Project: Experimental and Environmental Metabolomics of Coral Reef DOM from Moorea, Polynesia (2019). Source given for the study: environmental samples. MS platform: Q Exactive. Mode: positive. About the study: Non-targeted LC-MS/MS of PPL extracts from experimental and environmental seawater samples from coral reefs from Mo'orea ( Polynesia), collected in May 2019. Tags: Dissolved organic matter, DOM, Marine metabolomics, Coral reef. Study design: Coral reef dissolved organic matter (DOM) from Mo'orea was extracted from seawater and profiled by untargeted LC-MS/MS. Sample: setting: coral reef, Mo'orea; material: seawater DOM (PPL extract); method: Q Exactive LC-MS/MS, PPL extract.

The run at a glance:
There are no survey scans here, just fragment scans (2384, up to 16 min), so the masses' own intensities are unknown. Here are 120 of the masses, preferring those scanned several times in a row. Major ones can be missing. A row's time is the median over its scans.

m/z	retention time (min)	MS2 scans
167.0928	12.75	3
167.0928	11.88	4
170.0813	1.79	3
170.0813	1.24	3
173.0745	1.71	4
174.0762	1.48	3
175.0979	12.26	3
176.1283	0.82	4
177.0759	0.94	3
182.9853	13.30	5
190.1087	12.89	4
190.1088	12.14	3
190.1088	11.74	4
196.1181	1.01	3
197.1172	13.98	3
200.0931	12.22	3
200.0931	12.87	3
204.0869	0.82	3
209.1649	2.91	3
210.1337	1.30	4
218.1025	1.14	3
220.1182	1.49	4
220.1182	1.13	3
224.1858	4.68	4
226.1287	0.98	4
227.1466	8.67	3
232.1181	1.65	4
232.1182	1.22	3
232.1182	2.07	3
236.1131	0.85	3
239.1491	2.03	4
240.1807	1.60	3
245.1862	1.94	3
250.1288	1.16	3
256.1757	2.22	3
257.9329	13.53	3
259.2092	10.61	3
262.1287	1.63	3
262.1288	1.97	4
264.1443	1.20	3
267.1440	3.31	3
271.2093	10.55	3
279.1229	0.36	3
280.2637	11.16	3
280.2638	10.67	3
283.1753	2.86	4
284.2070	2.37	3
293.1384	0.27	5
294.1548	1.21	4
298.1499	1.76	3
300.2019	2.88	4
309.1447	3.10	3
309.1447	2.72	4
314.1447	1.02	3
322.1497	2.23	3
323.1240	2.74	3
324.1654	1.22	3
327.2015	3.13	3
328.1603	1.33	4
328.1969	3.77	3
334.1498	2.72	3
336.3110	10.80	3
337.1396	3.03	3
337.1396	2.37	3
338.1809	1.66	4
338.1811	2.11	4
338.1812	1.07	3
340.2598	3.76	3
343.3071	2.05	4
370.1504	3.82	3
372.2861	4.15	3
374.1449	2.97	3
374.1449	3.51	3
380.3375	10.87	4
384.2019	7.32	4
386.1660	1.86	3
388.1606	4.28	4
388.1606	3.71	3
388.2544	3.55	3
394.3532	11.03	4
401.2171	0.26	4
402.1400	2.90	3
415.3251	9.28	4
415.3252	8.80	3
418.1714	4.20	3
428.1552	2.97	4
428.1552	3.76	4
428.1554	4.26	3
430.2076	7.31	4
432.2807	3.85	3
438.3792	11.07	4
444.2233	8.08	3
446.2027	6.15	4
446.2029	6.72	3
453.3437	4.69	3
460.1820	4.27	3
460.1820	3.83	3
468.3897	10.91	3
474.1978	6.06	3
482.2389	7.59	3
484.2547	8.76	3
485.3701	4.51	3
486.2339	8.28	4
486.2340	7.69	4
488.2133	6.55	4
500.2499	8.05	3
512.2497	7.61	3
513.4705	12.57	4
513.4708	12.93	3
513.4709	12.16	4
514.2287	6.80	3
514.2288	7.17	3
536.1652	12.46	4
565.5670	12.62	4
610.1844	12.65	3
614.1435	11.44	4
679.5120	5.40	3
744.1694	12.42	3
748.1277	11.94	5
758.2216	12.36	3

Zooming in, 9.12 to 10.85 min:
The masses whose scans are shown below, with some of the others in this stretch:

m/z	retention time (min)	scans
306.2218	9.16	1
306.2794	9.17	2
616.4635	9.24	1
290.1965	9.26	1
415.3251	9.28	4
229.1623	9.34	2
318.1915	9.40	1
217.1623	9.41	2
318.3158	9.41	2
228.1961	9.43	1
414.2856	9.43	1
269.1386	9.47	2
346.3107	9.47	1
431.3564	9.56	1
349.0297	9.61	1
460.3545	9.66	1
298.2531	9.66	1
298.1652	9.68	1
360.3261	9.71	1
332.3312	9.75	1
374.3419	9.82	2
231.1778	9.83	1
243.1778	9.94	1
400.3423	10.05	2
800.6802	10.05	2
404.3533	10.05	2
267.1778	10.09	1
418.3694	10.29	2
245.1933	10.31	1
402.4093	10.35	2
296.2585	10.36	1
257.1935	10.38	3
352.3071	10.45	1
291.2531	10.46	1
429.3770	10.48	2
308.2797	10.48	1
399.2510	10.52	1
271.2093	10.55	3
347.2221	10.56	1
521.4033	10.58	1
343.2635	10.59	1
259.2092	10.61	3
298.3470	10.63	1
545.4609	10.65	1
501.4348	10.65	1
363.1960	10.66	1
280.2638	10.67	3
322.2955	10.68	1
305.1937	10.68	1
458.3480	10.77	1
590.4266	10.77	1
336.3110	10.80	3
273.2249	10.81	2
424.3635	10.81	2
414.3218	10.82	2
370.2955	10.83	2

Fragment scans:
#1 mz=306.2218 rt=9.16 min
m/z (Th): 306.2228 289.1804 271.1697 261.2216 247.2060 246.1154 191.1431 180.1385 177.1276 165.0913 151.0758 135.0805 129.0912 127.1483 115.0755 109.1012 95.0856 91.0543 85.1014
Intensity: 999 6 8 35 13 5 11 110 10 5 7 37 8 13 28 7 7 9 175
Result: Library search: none. No confident formula. Fragments with one fitting formula: 127.1483 C9H19+, 115.0755 C6H11O2+, 91.0543 C7H7+, 85.1014 C6H13+.

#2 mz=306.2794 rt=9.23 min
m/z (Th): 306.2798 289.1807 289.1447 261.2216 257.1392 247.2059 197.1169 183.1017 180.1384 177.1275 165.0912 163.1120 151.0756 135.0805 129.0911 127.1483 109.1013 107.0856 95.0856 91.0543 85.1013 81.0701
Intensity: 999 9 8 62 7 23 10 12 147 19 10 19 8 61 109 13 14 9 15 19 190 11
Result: C20H36NO+; most likely C20H35NO as [M+H]+. No structure assigned. (p = 0.78). Class: Benzene and substituted derivatives.
Peaks:
- 306.2798 C20H36NO+ precursor
- 261.2216 C18H29O+ (loss of C2H7N)
- 247.2059 C17H27O+ (loss of C3H9N)
- 180.1384 C11H18NO+ (loss of C9H18)
- 177.1275 C12H17O+ (loss of C8H19N)
- 163.1120 C11H15O+ (loss of C9H21N)
- 135.0805 C9H11O+ (loss of C11H25N)
- 127.1483 C9H19+ (loss of C11H17NO)
- 109.1013 C8H13+ (loss of C12H23NO)
- 107.0856 C8H11+ (loss of C12H25NO)
- 95.0856 C7H11+
- 91.0543 C7H7+
- 85.1013 C6H13+
- 81.0701 C6H9+

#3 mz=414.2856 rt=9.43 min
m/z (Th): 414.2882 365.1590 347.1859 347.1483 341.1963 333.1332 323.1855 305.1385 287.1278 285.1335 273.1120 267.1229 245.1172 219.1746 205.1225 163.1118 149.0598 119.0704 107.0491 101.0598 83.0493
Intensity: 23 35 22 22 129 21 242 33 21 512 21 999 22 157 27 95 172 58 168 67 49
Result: Composition C22H40NO6+; not identified further. Some main peaks are unassigned, so the spectrum may be mixed.

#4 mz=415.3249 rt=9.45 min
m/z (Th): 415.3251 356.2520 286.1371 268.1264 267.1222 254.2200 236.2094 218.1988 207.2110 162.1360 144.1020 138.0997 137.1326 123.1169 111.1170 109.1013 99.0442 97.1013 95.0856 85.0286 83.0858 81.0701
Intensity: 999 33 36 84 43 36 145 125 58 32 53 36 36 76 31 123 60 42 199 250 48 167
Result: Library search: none. No confident formula. Neutral losses: C3H9N to 356.2520. Fragments with one fitting formula: 144.1020 C7H14NO2+, 137.1326 C10H17+, 123.1169 C9H15+, 111.1170 C8H15+, 109.1013 C8H13+, 99.0442 C5H7O2+, 97.1013 C7H13+, 95.0856 C7H11+, 85.0286 C4H5O2+, 83.0858 C6H11+, 81.0701 C6H9+.

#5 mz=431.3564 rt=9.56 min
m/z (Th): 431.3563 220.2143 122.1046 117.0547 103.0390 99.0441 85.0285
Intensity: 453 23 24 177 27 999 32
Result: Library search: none. No confident formula. Fragments with one fitting formula: 117.0547 C5H9O3+, 99.0441 C5H7O2+.

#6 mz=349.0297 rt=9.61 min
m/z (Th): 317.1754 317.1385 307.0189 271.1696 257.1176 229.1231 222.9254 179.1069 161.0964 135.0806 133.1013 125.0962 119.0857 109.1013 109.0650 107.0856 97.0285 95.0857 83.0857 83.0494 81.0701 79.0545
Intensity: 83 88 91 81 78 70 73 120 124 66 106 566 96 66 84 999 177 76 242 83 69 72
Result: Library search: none. Formula candidates: C10H15NaO10P+ 0.35; C14H14BrN4O2+ 0.22. Fragments with one fitting formula: 135.0806 C9H11O+, 133.1013 C10H13+, 125.0962 C8H13O+, 119.0857 C9H11+, 109.1013 C8H13+, 109.0650 C7H9O+, 107.0856 C8H11+, 97.0285 C5H5O2+, 95.0857 C7H11+, 83.0857 C6H11+, 83.0494 C5H7O+, 81.0701 C6H9+, 79.0545 C6H7+.

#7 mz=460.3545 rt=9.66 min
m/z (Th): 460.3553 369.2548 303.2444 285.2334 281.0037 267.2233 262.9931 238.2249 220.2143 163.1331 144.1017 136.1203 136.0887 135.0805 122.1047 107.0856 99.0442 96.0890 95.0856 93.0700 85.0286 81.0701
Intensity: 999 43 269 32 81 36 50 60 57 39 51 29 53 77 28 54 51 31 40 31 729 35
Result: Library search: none. Formula candidates: C25H51NO4P+ 0.18. Fragments with one fitting formula: 163.1331 C8H19O3+, 144.1017 C7H14NO2+, 135.0805 C9H11O+, 107.0856 C8H11+, 99.0442 C5H7O2+, 95.0856 C7H11+, 85.0286 C4H5O2+.

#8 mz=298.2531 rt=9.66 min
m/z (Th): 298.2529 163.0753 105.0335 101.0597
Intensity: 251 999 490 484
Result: Best ion formula, uncertain: C21H32N+. May be an in-source fragment. Some main peaks are unassigned, so the spectrum may be mixed.

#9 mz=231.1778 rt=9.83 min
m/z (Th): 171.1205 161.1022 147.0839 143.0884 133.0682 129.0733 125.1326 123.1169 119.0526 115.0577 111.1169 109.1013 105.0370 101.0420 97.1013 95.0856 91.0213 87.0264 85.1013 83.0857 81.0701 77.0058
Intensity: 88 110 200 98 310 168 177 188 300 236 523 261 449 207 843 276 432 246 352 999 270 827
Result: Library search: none. Formula candidates: C13H27OS+ 0.81. Top candidate: [M+H]+ of C13H26OS. Assuming C13H27OS+: fragment formulas: 171.1205 C10H19S+, 147.0839 C7H15OS+, 143.0884 C8H15S+, 133.0682 C6H13OS+, 129.0733 C7H13S+, 125.1326 C9H17+, 123.1169 C9H15+, 119.0526 C5H11OS+, 115.0577 C6H11S+, 111.1169 C8H15+, 109.1013 C8H13+, 105.0370 C4H9OS+, 101.0420 C5H9S+, 97.1013 C7H13+, 95.0856 C7H11+, 91.0213 C3H7OS+, 87.0264 C4H7S+, 85.1013 C6H13+, 83.0857 C6H11+, 81.0701 C6H9+, 77.0058 C2H5OS+.

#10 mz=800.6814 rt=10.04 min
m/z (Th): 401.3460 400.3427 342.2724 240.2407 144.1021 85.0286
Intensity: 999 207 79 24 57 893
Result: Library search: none. No confident formula. Fragments with one fitting formula: 144.1021 C7H14NO2+, 85.0286 C4H5O2+.

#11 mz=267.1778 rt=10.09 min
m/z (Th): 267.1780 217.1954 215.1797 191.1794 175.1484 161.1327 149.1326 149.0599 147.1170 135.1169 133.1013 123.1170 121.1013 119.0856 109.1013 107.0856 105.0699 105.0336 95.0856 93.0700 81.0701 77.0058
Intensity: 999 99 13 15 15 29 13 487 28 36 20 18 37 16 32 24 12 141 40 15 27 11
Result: Best ion formula, uncertain: C16H27OS+. A better scan would help confirm this.

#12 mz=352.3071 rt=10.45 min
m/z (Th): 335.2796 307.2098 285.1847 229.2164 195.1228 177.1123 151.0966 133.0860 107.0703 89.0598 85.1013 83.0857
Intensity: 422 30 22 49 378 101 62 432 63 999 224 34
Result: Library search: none. No confident formula. Neutral losses: NH3 to 335.2796. Fragments with one fitting formula: 151.0966 C6H15O4+, 133.0860 C6H13O3+, 107.0703 C4H11O3+, 89.0598 C4H9O2+, 85.1013 C6H13+. Often a marker: 133.0860 (polyethylene glycol unit), 89.0598 (polyethylene glycol unit); isomers are possible.

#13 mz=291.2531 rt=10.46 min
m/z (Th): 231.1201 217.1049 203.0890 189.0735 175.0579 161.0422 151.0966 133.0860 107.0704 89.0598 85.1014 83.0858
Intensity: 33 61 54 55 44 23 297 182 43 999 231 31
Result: [M+H]+ of C16H34O4; a weak lead is 2-[2-(2-decoxyethoxy)ethoxy]ethanol, CCCCCCCCCCOCCOCCOCCO or something close to it. (p = 0.55).
Peaks:
- 151.0966 C6H15O4+ (loss of C10H20)
- 107.0704 C4H11O3+ (loss of C12H24O)
- 85.1014 C6H13+

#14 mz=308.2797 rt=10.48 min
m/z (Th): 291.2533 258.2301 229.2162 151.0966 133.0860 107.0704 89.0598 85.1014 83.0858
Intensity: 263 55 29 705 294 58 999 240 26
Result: Comes out with scan 13, and the two masses fit one molecule, C16H34O4, as [M+H]+ there and [M+NH4]+ here. [M+NH4]+ of C16H34O4; a weak lead is 2-[2-(2-decoxyethoxy)ethoxy]ethanol, CCCCCCCCCCOCCOCCOCCO or something close to it. (p = 0.56). Class: Organooxygen compounds.
Peaks:
- 291.2533 C16H35O4+ (loss of NH3)
- 151.0966 C6H15O4+ (loss of C10H23N)
- 107.0704 C4H11O3+
- 85.1014 C6H13+

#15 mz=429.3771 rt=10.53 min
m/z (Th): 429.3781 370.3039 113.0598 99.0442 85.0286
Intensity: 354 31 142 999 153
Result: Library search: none. Formula candidates: C26H53O2S+ 0.26. Fragments with one fitting formula: 113.0598 C6H9O2+, 99.0442 C5H7O2+, 85.0286 C4H5O2+.

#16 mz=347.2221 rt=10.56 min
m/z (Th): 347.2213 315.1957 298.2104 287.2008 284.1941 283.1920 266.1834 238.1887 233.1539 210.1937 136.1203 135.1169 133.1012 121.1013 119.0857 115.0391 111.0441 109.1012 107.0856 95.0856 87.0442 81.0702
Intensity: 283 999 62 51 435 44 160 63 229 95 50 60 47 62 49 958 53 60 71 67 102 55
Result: C21H31O4+; most likely C21H30O4 as [M+H]+. No structure assigned. (p = 0.71).
Peaks:
- 347.2213 C21H31O4+ precursor
- 315.1957 C20H27O3+ (loss of CH4O)
- 287.2008 C19H27O2+ (loss of C2H4O2)
- 233.1539 C15H21O2+ (loss of C6H10O2)
- 135.1169 C10H15+
- 133.1012 C10H13+
- 121.1013 C9H13+
- 119.0857 C9H11+
- 115.0391 C5H7O3+
- 111.0441 C6H7O2+
- 109.1012 C8H13+
- 107.0856 C8H11+
- 95.0856 C7H11+
- 87.0442 C4H7O2+
- 81.0702 C6H9+

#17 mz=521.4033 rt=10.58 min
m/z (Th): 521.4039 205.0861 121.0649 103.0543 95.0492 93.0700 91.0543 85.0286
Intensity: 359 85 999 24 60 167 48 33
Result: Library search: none. Formula candidates: C32H57O3S+ 0.10. Fragments with one fitting formula: 121.0649 C8H9O+, 95.0492 C6H7O+, 93.0700 C7H9+.

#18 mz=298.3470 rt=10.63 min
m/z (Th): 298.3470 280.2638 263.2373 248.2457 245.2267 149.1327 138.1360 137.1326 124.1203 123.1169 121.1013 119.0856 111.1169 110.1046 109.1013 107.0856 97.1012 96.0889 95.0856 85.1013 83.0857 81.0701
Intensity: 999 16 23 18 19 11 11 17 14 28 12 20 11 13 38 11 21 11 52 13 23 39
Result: Best ion formula, uncertain: C20H44N+.

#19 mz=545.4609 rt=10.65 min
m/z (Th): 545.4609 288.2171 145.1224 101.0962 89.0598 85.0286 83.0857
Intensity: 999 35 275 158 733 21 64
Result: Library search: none. Formula candidates: C32H65O4S+ 0.17. Fragments with one fitting formula: 145.1224 C8H17O2+, 101.0962 C6H13O+, 89.0598 C4H9O2+, 83.0857 C6H11+. Often a marker: 89.0598 (polyethylene glycol unit); isomers are possible.

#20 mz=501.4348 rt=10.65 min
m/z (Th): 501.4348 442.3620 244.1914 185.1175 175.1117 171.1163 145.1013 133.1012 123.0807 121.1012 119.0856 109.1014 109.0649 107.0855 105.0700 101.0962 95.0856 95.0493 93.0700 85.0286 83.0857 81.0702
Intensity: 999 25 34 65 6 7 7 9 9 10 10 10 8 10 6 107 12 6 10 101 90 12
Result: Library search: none. No confident formula. Neutral losses: C3H9N to 442.3620. Fragments with one fitting formula: 145.1013 C11H13+, 133.1012 C10H13+, 123.0807 C8H11O+, 121.1012 C9H13+, 119.0856 C9H11+, 109.1014 C8H13+, 109.0649 C7H9O+, 107.0855 C8H11+, 105.0700 C8H9+, 101.0962 C6H13O+, 95.0856 C7H11+, 95.0493 C6H7O+, 93.0700 C7H9+, 85.0286 C4H5O2+, 83.0857 C6H11+, 81.0702 C6H9+.

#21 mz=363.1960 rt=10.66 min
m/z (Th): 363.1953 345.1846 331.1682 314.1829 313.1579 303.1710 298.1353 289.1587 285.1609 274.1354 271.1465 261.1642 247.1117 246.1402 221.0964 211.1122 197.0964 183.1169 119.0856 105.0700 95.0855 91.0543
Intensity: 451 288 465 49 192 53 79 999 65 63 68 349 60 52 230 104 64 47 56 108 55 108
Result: Best ion formula, uncertain: C24H27O3+. (p = 0.52).
Peaks:
- 363.1953 C24H27O3+ precursor
- 345.1846 C24H25O2+ (loss of H2O)
- 289.1587 C21H21O+ (loss of C3H6O2)
- 261.1642 C20H21+ (loss of C4H6O3)
- 247.1117 C18H15O+ (loss of C6H12O2)
- 221.0964 C16H13O+ (loss of C8H14O2)
- 211.1122 C15H15O+ (loss of C9H12O2)
- 197.0964 C14H13O+ (loss of C10H14O2)
- 183.1169 C14H15+ (loss of C10H12O3)
- 119.0856 C9H11+
- 105.0700 C8H9+
- 95.0855 C7H11+
- 91.0543 C7H7+

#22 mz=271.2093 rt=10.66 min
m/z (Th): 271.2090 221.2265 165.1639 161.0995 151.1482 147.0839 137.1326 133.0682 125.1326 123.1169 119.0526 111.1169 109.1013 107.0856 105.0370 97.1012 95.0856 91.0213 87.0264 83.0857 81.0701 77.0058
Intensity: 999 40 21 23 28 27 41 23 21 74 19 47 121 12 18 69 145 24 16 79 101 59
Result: C16H31OS+; most likely C16H30OS as [M+H]+. No structure assigned. (p = 0.88).
Peaks:
- 271.2090 C16H31OS+ precursor
- 221.2265 C16H29+ (loss of H2OS)
- 165.1639 C12H21+ (loss of C4H10OS)
- 161.0995 C8H17OS+ (loss of C8H14)
- 151.1482 C11H19+ (loss of C5H12OS)
- 147.0839 C7H15OS+ (loss of C9H16)
- 137.1326 C10H17+ (loss of C6H14OS)
- 133.0682 C6H13OS+ (loss of C10H18)
- 125.1326 C9H17+ (loss of C7H14OS)
- 123.1169 C9H15+ (loss of C7H16OS)
- 119.0526 C5H11OS+ (loss of C11H20)
- 111.1169 C8H15+ (loss of C8H16OS)
- 109.1013 C8H13+ (loss of C8H18OS)
- 107.0856 C8H11+
- 105.0370 C4H9OS+ (loss of C12H22)
- 97.1012 C7H13+ (loss of C9H18OS)
- 95.0856 C7H11+ (loss of C9H20OS)
- 91.0213 C3H7OS+ (loss of C13H24)
- 87.0264 C4H7S+ (loss of C12H24O)
- 83.0857 C6H11+ (loss of C10H20OS)
- 81.0701 C6H9+ (loss of C10H22OS)
- 77.0058 C2H5OS+ (loss of C14H26)

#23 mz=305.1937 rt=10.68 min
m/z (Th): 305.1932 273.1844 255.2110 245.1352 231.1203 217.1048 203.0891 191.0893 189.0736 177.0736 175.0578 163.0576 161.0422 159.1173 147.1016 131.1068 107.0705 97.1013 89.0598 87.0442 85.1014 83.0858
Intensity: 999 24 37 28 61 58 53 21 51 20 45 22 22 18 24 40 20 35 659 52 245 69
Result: Best ion formula, uncertain: C19H29OS+. A better scan would help confirm this.

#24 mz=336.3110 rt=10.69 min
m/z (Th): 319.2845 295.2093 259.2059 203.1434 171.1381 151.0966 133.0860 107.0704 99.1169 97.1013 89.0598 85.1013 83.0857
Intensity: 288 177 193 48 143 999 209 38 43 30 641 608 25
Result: [M+NH4]+ of C18H38O4; probably Triethylene Glycol Monododecyl Ether, CCCCCCCCCCCCOCCOCCOCCO or a near isomer. (p = 0.71). Class: Organooxygen compounds.
Peaks:
- 319.2845 C18H39O4+ (loss of NH3)
- 171.1381 C10H19O2+
- 151.0966 C6H15O4+ (loss of C12H27N)
- 99.1169 C7H15+
- 85.1013 C6H13+

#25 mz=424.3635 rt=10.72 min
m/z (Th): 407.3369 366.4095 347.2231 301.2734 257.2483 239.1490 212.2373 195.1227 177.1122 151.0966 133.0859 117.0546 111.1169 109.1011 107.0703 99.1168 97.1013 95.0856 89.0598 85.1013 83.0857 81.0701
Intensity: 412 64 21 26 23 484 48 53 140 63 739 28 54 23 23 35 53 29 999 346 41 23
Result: [M+NH4]+ of C22H46O6; probably Laureth-5, CCCCCCCCCCCCOCCOCCOCCOCCOCCO or a near isomer. (p = 0.81). Class: Organooxygen compounds.
Peaks:
- 407.3369 C22H47O6+ (loss of NH3)
- 239.1490 C10H23O6+ (loss of C12H27N)
- 212.2373 C14H30N+
- 195.1227 C8H19O5+
- 151.0966 C6H15O4+
- 111.1169 C8H15+
- 97.1013 C7H13+
- 85.1013 C6H13+
- 83.0857 C6H11+

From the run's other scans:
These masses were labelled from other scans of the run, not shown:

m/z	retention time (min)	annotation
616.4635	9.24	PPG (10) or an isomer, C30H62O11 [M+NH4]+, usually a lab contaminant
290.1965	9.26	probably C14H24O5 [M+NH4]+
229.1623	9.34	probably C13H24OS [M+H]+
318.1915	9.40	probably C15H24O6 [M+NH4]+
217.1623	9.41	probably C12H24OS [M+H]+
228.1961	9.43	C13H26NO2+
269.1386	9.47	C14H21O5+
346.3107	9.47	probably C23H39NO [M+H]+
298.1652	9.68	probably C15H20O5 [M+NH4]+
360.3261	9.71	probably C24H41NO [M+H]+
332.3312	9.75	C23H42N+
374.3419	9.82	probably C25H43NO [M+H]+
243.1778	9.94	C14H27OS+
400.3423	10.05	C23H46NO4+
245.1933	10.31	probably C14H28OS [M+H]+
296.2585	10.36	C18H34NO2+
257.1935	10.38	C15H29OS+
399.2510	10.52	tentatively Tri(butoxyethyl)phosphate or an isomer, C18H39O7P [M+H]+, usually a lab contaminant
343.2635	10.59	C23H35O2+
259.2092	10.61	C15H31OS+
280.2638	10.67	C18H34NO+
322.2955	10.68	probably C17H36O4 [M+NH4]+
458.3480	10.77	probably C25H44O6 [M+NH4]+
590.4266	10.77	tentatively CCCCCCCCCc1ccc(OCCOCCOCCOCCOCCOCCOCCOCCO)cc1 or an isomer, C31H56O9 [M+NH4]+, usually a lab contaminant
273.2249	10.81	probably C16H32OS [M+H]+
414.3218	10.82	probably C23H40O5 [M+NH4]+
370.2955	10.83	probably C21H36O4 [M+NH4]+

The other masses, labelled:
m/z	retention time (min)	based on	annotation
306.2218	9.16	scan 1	unknown
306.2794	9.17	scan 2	probably C20H35NO [M+H]+
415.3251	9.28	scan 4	unknown
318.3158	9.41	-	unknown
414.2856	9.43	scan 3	probably C22H40NO6+ (the spectrum may be mixed)
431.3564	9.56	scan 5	unknown
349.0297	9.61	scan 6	unknown
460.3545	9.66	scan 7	unknown
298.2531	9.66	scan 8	tentatively C21H32N+ (the spectrum may be mixed)
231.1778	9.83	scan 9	unknown
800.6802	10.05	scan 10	unknown
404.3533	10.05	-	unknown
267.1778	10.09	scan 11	tentatively C16H27OS+
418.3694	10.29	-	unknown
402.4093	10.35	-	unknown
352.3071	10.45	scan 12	unknown
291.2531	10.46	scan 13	tentatively 2-[2-(2-decoxyethoxy)ethoxy]ethanol or an isomer, C16H34O4 [M+H]+, usually a lab contaminant
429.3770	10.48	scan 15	unknown
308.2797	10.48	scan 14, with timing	probably [M+NH4]+ of the molecule that gives 291.2531 (tentatively 2-[2-(2-decoxyethoxy)ethoxy]ethanol or an isomer), usually a lab contaminant
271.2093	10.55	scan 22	probably C16H30OS [M+H]+
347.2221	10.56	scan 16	probably C21H30O4 [M+H]+
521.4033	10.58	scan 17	unknown
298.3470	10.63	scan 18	tentatively C20H44N+
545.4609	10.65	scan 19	unknown
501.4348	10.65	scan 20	unknown
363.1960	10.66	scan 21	tentatively C24H27O3+
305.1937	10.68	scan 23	tentatively C19H29OS+
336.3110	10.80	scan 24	likely Triethylene Glycol Monododecyl Ether or an isomer, C18H38O4 [M+NH4]+, usually a lab contaminant
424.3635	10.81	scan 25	likely Laureth-5 or an isomer, C22H46O6 [M+NH4]+, usually a lab contaminant

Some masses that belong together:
- At 10.46 min, 2 masses probably come from one molecule, tentatively 2-[2-(2-decoxyethoxy)ethoxy]ethanol or an isomer (C16H34O4), usually a lab contaminant: 291.2531 [M+H]+ and 308.2797 [M+NH4]+.